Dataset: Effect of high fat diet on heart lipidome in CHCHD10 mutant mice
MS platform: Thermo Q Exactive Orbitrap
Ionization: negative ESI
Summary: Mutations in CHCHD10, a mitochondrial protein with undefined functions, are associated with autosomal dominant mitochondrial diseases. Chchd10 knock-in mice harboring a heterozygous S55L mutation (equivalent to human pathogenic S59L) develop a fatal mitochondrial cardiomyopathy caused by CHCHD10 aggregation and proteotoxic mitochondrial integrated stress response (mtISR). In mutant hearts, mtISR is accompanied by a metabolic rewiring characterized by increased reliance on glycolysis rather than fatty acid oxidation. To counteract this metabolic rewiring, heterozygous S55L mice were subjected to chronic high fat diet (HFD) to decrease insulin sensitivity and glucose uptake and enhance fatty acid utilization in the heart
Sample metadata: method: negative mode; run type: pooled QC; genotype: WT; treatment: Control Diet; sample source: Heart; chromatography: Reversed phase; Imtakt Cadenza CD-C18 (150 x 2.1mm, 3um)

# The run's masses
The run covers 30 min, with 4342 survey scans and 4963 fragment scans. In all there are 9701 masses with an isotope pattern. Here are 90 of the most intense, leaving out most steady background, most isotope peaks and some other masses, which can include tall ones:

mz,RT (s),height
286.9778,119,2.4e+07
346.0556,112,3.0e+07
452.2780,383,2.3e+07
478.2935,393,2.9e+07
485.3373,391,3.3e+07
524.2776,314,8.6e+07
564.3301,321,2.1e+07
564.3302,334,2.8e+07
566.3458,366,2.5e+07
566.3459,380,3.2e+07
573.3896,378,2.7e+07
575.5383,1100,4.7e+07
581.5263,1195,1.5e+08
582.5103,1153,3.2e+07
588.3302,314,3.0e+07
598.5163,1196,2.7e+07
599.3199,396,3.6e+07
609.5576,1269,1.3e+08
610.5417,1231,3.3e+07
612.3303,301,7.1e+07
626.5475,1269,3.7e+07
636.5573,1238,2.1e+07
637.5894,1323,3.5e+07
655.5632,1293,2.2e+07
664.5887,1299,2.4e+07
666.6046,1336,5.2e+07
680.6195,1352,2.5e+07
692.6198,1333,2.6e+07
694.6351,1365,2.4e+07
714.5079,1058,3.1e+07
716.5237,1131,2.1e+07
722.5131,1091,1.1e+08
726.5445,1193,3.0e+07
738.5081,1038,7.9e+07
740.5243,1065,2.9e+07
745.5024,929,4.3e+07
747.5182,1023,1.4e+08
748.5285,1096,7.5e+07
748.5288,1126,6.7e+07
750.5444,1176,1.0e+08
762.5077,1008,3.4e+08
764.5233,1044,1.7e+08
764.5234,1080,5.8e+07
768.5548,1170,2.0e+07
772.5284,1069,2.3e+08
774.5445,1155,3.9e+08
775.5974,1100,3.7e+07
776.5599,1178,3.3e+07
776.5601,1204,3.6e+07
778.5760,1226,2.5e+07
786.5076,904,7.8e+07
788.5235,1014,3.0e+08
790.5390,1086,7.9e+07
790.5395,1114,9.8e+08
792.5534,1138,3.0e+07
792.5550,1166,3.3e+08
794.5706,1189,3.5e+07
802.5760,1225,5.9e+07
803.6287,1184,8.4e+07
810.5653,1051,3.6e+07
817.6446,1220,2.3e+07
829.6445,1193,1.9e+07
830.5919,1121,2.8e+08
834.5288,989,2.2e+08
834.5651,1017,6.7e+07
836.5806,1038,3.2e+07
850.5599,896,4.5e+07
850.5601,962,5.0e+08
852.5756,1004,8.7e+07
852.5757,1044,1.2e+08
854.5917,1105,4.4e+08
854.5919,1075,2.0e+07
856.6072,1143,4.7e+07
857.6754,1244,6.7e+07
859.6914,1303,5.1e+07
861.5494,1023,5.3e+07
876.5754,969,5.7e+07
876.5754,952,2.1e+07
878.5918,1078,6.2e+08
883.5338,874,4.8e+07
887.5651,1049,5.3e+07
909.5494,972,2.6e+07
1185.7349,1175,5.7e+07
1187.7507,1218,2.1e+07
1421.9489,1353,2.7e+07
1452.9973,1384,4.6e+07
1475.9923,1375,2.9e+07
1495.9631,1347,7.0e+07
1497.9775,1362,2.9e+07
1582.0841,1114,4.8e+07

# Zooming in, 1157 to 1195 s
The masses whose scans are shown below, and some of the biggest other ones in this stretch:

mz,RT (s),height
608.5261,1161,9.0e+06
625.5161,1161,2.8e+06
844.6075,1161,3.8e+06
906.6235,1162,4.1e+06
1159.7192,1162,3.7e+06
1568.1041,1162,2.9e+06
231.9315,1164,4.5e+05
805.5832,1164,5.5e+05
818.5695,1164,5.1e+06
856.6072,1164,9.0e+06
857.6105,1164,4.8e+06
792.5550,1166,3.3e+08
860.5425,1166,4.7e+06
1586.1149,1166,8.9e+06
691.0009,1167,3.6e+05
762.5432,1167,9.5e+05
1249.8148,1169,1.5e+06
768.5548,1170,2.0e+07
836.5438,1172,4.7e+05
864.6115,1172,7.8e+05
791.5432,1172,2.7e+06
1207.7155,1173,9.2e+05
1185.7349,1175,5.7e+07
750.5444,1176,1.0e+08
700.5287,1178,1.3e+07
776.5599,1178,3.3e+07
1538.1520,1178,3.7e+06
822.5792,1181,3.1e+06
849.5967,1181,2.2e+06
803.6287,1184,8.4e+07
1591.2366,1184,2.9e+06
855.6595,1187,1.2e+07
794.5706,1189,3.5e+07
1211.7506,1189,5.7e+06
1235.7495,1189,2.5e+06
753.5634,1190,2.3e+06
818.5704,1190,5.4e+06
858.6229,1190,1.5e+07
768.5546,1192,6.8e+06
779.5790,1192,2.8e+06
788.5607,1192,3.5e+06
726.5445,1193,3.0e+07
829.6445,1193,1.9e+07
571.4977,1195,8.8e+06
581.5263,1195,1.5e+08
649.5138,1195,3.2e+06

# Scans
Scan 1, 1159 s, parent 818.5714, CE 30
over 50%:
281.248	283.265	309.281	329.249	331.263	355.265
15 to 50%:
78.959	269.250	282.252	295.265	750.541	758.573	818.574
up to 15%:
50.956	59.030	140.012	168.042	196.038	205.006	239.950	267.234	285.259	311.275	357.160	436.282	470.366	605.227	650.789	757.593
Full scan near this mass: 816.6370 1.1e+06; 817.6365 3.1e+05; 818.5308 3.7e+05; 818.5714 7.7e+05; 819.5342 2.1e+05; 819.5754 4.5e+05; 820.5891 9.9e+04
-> PE 42:6, C47H82NO8P, [M-H]-; phosphatidylethanolamine by its class-specific fragments.
Annotated peaks: m/z 818.574 C47H81NO8P- precursor; m/z 436.282 C21H43NO6P-; m/z 355.265 C24H35O2-; m/z 331.263 C22H35O2-; m/z 329.249 C22H33O2-; m/z 311.275 C23H35-; m/z 309.281 C20H37O2-; m/z 295.265 C19H35O2-; m/z 285.259 C21H33-; m/z 283.265 C18H35O2-; m/z 281.248 C18H33O2-; m/z 267.234 C17H31O2-; m/z 205.006 C10H6O3P-; m/z 196.038 C5H11NO5P-; m/z 168.042 C4H11NO4P-; m/z 140.012 C2H7NO4P-; m/z 78.959 O3P-

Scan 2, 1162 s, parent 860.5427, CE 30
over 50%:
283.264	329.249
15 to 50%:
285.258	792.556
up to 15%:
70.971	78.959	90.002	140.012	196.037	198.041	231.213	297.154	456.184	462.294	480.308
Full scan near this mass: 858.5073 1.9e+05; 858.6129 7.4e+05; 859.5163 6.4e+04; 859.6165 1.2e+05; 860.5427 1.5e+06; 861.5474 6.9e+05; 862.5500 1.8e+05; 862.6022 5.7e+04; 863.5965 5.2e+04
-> Probably PE 40:5, C45H80NO8P, as [M-H+HCOONa]-. Another ion of the same compound would help confirm this.
Annotated peaks: m/z 792.556 C45H79NO8P- (CHNaO2 lost); m/z 480.308 C21H48NNaO7P-; m/z 329.249 C22H33O2-; m/z 285.258 C21H33-; m/z 283.264 C18H35O2-; m/z 78.959 O3P-

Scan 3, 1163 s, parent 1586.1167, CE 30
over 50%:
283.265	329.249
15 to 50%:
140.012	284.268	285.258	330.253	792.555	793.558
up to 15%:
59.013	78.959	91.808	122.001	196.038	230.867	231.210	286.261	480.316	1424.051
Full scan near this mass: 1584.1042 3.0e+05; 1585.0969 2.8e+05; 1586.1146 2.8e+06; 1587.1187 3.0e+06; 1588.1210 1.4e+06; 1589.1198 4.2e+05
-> Elutes with scan 2, and the two masses fit one molecule, C45H80NO8P, as [M-H+HCOONa]- there and [2M-H]- here. That would make the ion C90H159N2O16P2-.
Annotated peaks: m/z 285.258 C21H33-; m/z 283.265 C18H35O2-; m/z 196.038 C5H11NO5P-; m/z 140.012 C2H7NO4P-; m/z 78.959 O3P-; m/z 59.013 C2H3O2-

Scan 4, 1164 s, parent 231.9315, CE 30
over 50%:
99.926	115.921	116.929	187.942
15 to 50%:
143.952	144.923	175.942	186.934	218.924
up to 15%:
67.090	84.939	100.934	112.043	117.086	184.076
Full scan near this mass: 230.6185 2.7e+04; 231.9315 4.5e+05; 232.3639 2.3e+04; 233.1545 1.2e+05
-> Likely inorganic or metal-containing ion.

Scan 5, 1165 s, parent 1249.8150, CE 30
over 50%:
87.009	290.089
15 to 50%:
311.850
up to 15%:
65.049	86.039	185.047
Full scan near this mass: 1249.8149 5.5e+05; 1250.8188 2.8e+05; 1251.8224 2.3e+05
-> Ion C64H117N2O21-, likely [M-H]- of C64H118N2O21; structure open.
Candidates for C64H118N2O21 [M-H]-, with the chance of each: GM3 d18:1/23:0, CCCCCCCCCCCCCC=CC(O)C(COC1OC(CO)C(OC2OC(CO)C(O)C(OC3(C(=O)O)CC(O)C(NC(C)=O)C(C(O)C(O)CO)O3)C2O)C(O)C1O)NC(=O)CCCCCCCCCCCCCCCCCCCCCC (0.43); GM3 d20:1/21:0, CCCCCCCCCCCCCCCC=CC(O)C(COC1OC(CO)C(OC2OC(CO)C(O)C(OC3(C(=O)O)CC(O)C(NC(C)=O)C(C(O)C(O)CO)O3)C2O)C(O)C1O)NC(=O)CCCCCCCCCCCCCCCCCCCC (0.17); something else (0.40)
Annotated peaks: m/z 290.089 C11H16NO8-; m/z 87.009 C3H3O3-

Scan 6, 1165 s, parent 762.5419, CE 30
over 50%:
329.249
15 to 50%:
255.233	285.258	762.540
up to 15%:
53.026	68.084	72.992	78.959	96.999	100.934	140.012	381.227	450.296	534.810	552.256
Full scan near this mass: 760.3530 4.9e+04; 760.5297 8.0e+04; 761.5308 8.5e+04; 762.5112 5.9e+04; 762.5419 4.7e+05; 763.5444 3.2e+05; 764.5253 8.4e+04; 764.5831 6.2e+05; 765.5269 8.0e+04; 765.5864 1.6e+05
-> Ion C44H77NO7P-, likely [M-H]- of C44H78NO7P; structure open. Class: Glycerophospholipids.
Annotated peaks: m/z 762.540 C44H77NO7P- precursor; m/z 329.249 C22H33O2-; m/z 285.258 C21H33-; m/z 255.233 C16H31O2-; m/z 140.012 C2H7NO4P-; m/z 78.959 O3P-; m/z 72.992 C2HO3-

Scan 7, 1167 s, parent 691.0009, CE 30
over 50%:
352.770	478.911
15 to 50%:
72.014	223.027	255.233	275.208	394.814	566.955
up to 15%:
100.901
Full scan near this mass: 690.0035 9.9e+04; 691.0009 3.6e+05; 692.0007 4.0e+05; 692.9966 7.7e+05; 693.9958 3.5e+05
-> Likely inorganic or metal-containing ion.

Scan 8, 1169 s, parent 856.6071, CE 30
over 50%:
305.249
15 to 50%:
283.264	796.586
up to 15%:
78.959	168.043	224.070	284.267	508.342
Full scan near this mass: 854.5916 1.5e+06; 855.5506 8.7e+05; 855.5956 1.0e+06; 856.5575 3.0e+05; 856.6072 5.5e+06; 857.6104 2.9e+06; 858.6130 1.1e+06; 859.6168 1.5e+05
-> PC 18:0_20:3, C46H86NO8P, [M+HCOO]-; phosphatidylcholine by its class-specific fragments. Chain lengths come from the fragments; sn-positions and double-bond positions are open.
Annotated peaks: m/z 796.586 C45H83NO8P- (C2H4O2 lost); m/z 508.342 C25H51NO7P-; m/z 305.249 C20H33O2-; m/z 283.264 C18H35O2-; m/z 168.043 C4H11NO4P-

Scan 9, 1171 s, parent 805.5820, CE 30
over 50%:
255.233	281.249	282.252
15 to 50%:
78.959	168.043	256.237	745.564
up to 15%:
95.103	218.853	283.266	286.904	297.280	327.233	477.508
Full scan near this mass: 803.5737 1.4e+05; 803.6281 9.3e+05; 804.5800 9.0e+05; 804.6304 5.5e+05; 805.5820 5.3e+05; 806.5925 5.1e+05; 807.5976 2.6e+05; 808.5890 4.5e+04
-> Probably PC 34:1, C42H82NO8P, as [M+HCOO]-. The selected precursor is its M+1 isotope peak.

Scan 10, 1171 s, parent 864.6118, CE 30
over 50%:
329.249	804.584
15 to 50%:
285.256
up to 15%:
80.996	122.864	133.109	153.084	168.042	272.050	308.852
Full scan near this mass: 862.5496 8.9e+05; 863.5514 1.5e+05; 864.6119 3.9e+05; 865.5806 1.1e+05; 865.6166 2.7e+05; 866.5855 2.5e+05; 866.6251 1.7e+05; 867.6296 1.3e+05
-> Ion C49H87NO9P-, likely [M+HCOO]- of C48H86NO7P; structure open. Class: Glycerophospholipids. A better scan would help confirm this.
Annotated peaks: m/z 329.249 C22H33O2-; m/z 168.042 C4H11NO4P-

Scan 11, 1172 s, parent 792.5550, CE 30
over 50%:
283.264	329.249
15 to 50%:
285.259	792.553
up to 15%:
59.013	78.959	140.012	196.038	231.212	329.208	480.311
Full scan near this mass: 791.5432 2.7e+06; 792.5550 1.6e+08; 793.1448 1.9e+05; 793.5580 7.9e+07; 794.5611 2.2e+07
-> Comes out with scan 2, and together they fit one molecule, C45H80NO8P, as [M-H+HCOONa]- there and [M-H]- here. Fragments are those of a phosphatidylethanolamine. Mass fits PE 18:0_22:5, C45H80NO8P, as [M-H]-.
Annotated peaks: m/z 792.553 C45H79NO8P- precursor; m/z 480.311 C23H47NO7P-; m/z 329.249 C22H33O2-; m/z 285.259 C21H33-; m/z 283.264 C18H35O2-; m/z 231.212 C17H27-; m/z 196.038 C5H11NO5P-; m/z 140.012 C2H7NO4P-; m/z 78.959 O3P-; m/z 59.013 C2H3O2-

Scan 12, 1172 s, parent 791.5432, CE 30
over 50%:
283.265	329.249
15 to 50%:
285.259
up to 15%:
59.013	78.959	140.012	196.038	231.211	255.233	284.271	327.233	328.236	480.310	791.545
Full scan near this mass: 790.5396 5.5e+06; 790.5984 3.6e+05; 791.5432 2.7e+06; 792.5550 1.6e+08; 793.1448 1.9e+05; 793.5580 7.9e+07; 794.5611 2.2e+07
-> [M-H]- of PE 40:6, C45H78NO8P. The selected precursor is its M+1 isotope peak.

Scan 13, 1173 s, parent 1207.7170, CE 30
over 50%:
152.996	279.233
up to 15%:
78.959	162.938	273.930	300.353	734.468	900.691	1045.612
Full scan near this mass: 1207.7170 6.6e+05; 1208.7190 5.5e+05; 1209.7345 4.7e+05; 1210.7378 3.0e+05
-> Tentative composition C63H110NaO16P2-. Another ion of the same compound would help confirm this.
Annotated peaks: m/z 279.233 C18H31O2-; m/z 78.959 O3P-

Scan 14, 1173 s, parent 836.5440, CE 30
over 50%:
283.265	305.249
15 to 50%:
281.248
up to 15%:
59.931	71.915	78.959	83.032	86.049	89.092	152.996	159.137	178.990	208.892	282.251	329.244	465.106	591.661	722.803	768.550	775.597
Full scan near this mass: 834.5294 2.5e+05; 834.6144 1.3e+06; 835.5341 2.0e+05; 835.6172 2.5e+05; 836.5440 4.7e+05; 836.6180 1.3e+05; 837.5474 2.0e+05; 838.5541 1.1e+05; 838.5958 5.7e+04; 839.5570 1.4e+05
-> Tentative composition C46H79NO10P-.
Annotated peaks: m/z 305.249 C20H33O2-; m/z 283.265 C18H35O2-; m/z 281.248 C18H33O2-; m/z 152.996 C3H6O5P-; m/z 78.959 O3P-

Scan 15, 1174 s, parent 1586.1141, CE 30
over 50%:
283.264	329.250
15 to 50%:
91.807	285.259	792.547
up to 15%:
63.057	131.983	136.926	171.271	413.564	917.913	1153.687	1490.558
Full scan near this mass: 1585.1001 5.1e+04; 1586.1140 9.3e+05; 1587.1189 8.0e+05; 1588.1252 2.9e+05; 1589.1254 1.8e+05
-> Appears at about the same time as scan 2, and together they fit one molecule, C45H80NO8P, as [M-H+HCOONa]- there and [2M-H]- here. [2M-H]- of PE 40:5, C45H80NO8P. Another ion of the same compound would help confirm this.
Annotated peaks: m/z 285.259 C21H33-; m/z 283.264 C18H35O2-

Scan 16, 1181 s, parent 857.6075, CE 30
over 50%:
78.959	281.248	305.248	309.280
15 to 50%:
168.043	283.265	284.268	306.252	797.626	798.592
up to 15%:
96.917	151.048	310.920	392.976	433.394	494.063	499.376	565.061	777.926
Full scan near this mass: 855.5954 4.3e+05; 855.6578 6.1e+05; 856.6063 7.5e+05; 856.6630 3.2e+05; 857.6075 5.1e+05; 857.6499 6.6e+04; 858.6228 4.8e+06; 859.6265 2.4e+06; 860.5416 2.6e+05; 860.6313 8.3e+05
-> A weak lead: PC 38:3, C46H86NO8P, [M+HCOO]-. The selected precursor is its M+1 isotope peak.

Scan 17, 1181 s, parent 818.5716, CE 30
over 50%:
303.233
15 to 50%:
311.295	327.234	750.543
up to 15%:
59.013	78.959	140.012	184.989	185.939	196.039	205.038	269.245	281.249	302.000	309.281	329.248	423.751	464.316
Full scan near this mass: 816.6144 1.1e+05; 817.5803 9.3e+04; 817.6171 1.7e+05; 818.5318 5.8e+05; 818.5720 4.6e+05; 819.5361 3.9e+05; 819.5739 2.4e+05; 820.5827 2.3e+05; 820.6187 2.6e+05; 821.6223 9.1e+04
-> Tentative composition C47H81NO8P-. The call may need more than this one scan. The spectrum may be mixed.
Annotated peaks: m/z 750.543 C43H77NO7P- (C4H4O lost); m/z 329.248 C22H33O2-; m/z 311.295 C20H39O2-; m/z 303.233 C20H31O2-; m/z 281.249 C18H33O2-; m/z 196.039 C5H11NO5P-; m/z 140.012 C2H7NO4P-; m/z 78.959 O3P-; m/z 59.013 C2H3O2-

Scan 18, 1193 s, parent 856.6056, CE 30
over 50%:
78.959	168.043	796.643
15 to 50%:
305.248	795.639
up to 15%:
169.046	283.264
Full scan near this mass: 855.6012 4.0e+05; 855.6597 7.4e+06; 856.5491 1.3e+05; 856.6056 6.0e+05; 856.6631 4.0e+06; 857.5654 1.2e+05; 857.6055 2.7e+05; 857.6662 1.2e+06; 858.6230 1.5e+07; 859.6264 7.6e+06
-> Probably PC 38:3, C46H86NO8P, as [M+HCOO]-. The spectrum may be mixed.
Annotated peaks: m/z 305.248 C20H33O2-; m/z 283.264 C18H35O2-; m/z 168.043 C4H11NO4P-; m/z 78.959 O3P-

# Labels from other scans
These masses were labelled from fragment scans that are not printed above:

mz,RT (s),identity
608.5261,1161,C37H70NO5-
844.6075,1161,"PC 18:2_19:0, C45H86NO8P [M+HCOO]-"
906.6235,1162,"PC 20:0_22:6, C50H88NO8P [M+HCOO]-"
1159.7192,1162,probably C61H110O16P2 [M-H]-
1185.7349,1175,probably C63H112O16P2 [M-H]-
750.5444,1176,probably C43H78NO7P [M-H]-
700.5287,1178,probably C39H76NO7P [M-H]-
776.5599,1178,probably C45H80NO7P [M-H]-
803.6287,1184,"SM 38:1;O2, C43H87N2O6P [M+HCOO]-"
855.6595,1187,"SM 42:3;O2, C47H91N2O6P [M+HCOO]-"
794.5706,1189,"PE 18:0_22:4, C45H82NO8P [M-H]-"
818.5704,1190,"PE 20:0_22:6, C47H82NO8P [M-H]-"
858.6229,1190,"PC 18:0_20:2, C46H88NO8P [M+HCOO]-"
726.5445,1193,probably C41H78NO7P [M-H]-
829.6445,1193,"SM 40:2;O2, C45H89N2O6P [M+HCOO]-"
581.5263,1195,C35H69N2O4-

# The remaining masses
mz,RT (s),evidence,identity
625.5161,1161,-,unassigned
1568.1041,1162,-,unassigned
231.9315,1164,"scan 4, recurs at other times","probably an inorganic or metal-containing ion (perhaps background, or a peak's tail)"
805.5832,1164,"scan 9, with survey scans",probably an isotope peak of 804.5797
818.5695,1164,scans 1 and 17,"PE 42:6, C47H82NO8P [M-H]-"
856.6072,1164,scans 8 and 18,"PC 18:0_20:3, C46H86NO8P [M+HCOO]-"
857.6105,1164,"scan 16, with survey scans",probably an isotope peak of 856.6072
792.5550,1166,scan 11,"PE 18:0_22:5, C45H80NO8P [M-H]-"
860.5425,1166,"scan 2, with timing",probably [M-H+HCOONa]- of the molecule that gives 792.5550 (PE 18:0_22:5)
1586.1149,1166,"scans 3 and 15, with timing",probably [2M-H]- of the molecule that gives 792.5550 (PE 18:0_22:5)
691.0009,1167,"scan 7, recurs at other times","probably an inorganic or metal-containing ion (perhaps background, or a peak's tail)"
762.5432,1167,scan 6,probably C44H78NO7P [M-H]-
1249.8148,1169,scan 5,probably C64H118N2O21 [M-H]-
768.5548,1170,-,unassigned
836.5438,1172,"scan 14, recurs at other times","tentatively C46H79NO10P- (perhaps background, or a peak's tail)"
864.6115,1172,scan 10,probably C48H86NO7P [M+HCOO]-
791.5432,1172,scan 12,perhaps an isotope peak of C45H77NO8P-
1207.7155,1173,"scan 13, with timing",probably [M+Na-2H]- of the molecule that gives 1185.7349 (C63H112O16P2)
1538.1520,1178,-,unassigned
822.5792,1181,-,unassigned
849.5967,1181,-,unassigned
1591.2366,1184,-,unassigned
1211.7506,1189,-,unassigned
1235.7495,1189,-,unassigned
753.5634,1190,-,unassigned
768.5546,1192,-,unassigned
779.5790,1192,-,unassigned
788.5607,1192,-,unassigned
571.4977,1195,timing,probably [M+Cl]- of the molecule that gives 581.5263 (C34H68N2O2)
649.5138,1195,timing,probably [M+HCOO+HCOONa]- of the molecule that gives 581.5263 (C34H68N2O2)

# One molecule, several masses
- At 1166 s, 3 masses probably come from one molecule, PE 18:0_22:5 (C45H80NO8P): 792.5550 [M-H]-, 860.5425 [M-H+HCOONa]- and 1586.1149 [2M-H]-.
- At 1175 s, 2 masses probably come from one molecule, C63H112O16P2: 1185.7349 [M-H]- and 1207.7155 [M+Na-2H]-.
- At 1195 s, 3 masses probably come from one molecule, C34H68N2O2: 581.5263 [M+HCOO]-, 571.4977 [M+Cl]- and 649.5138 [M+HCOO+HCOONa]-.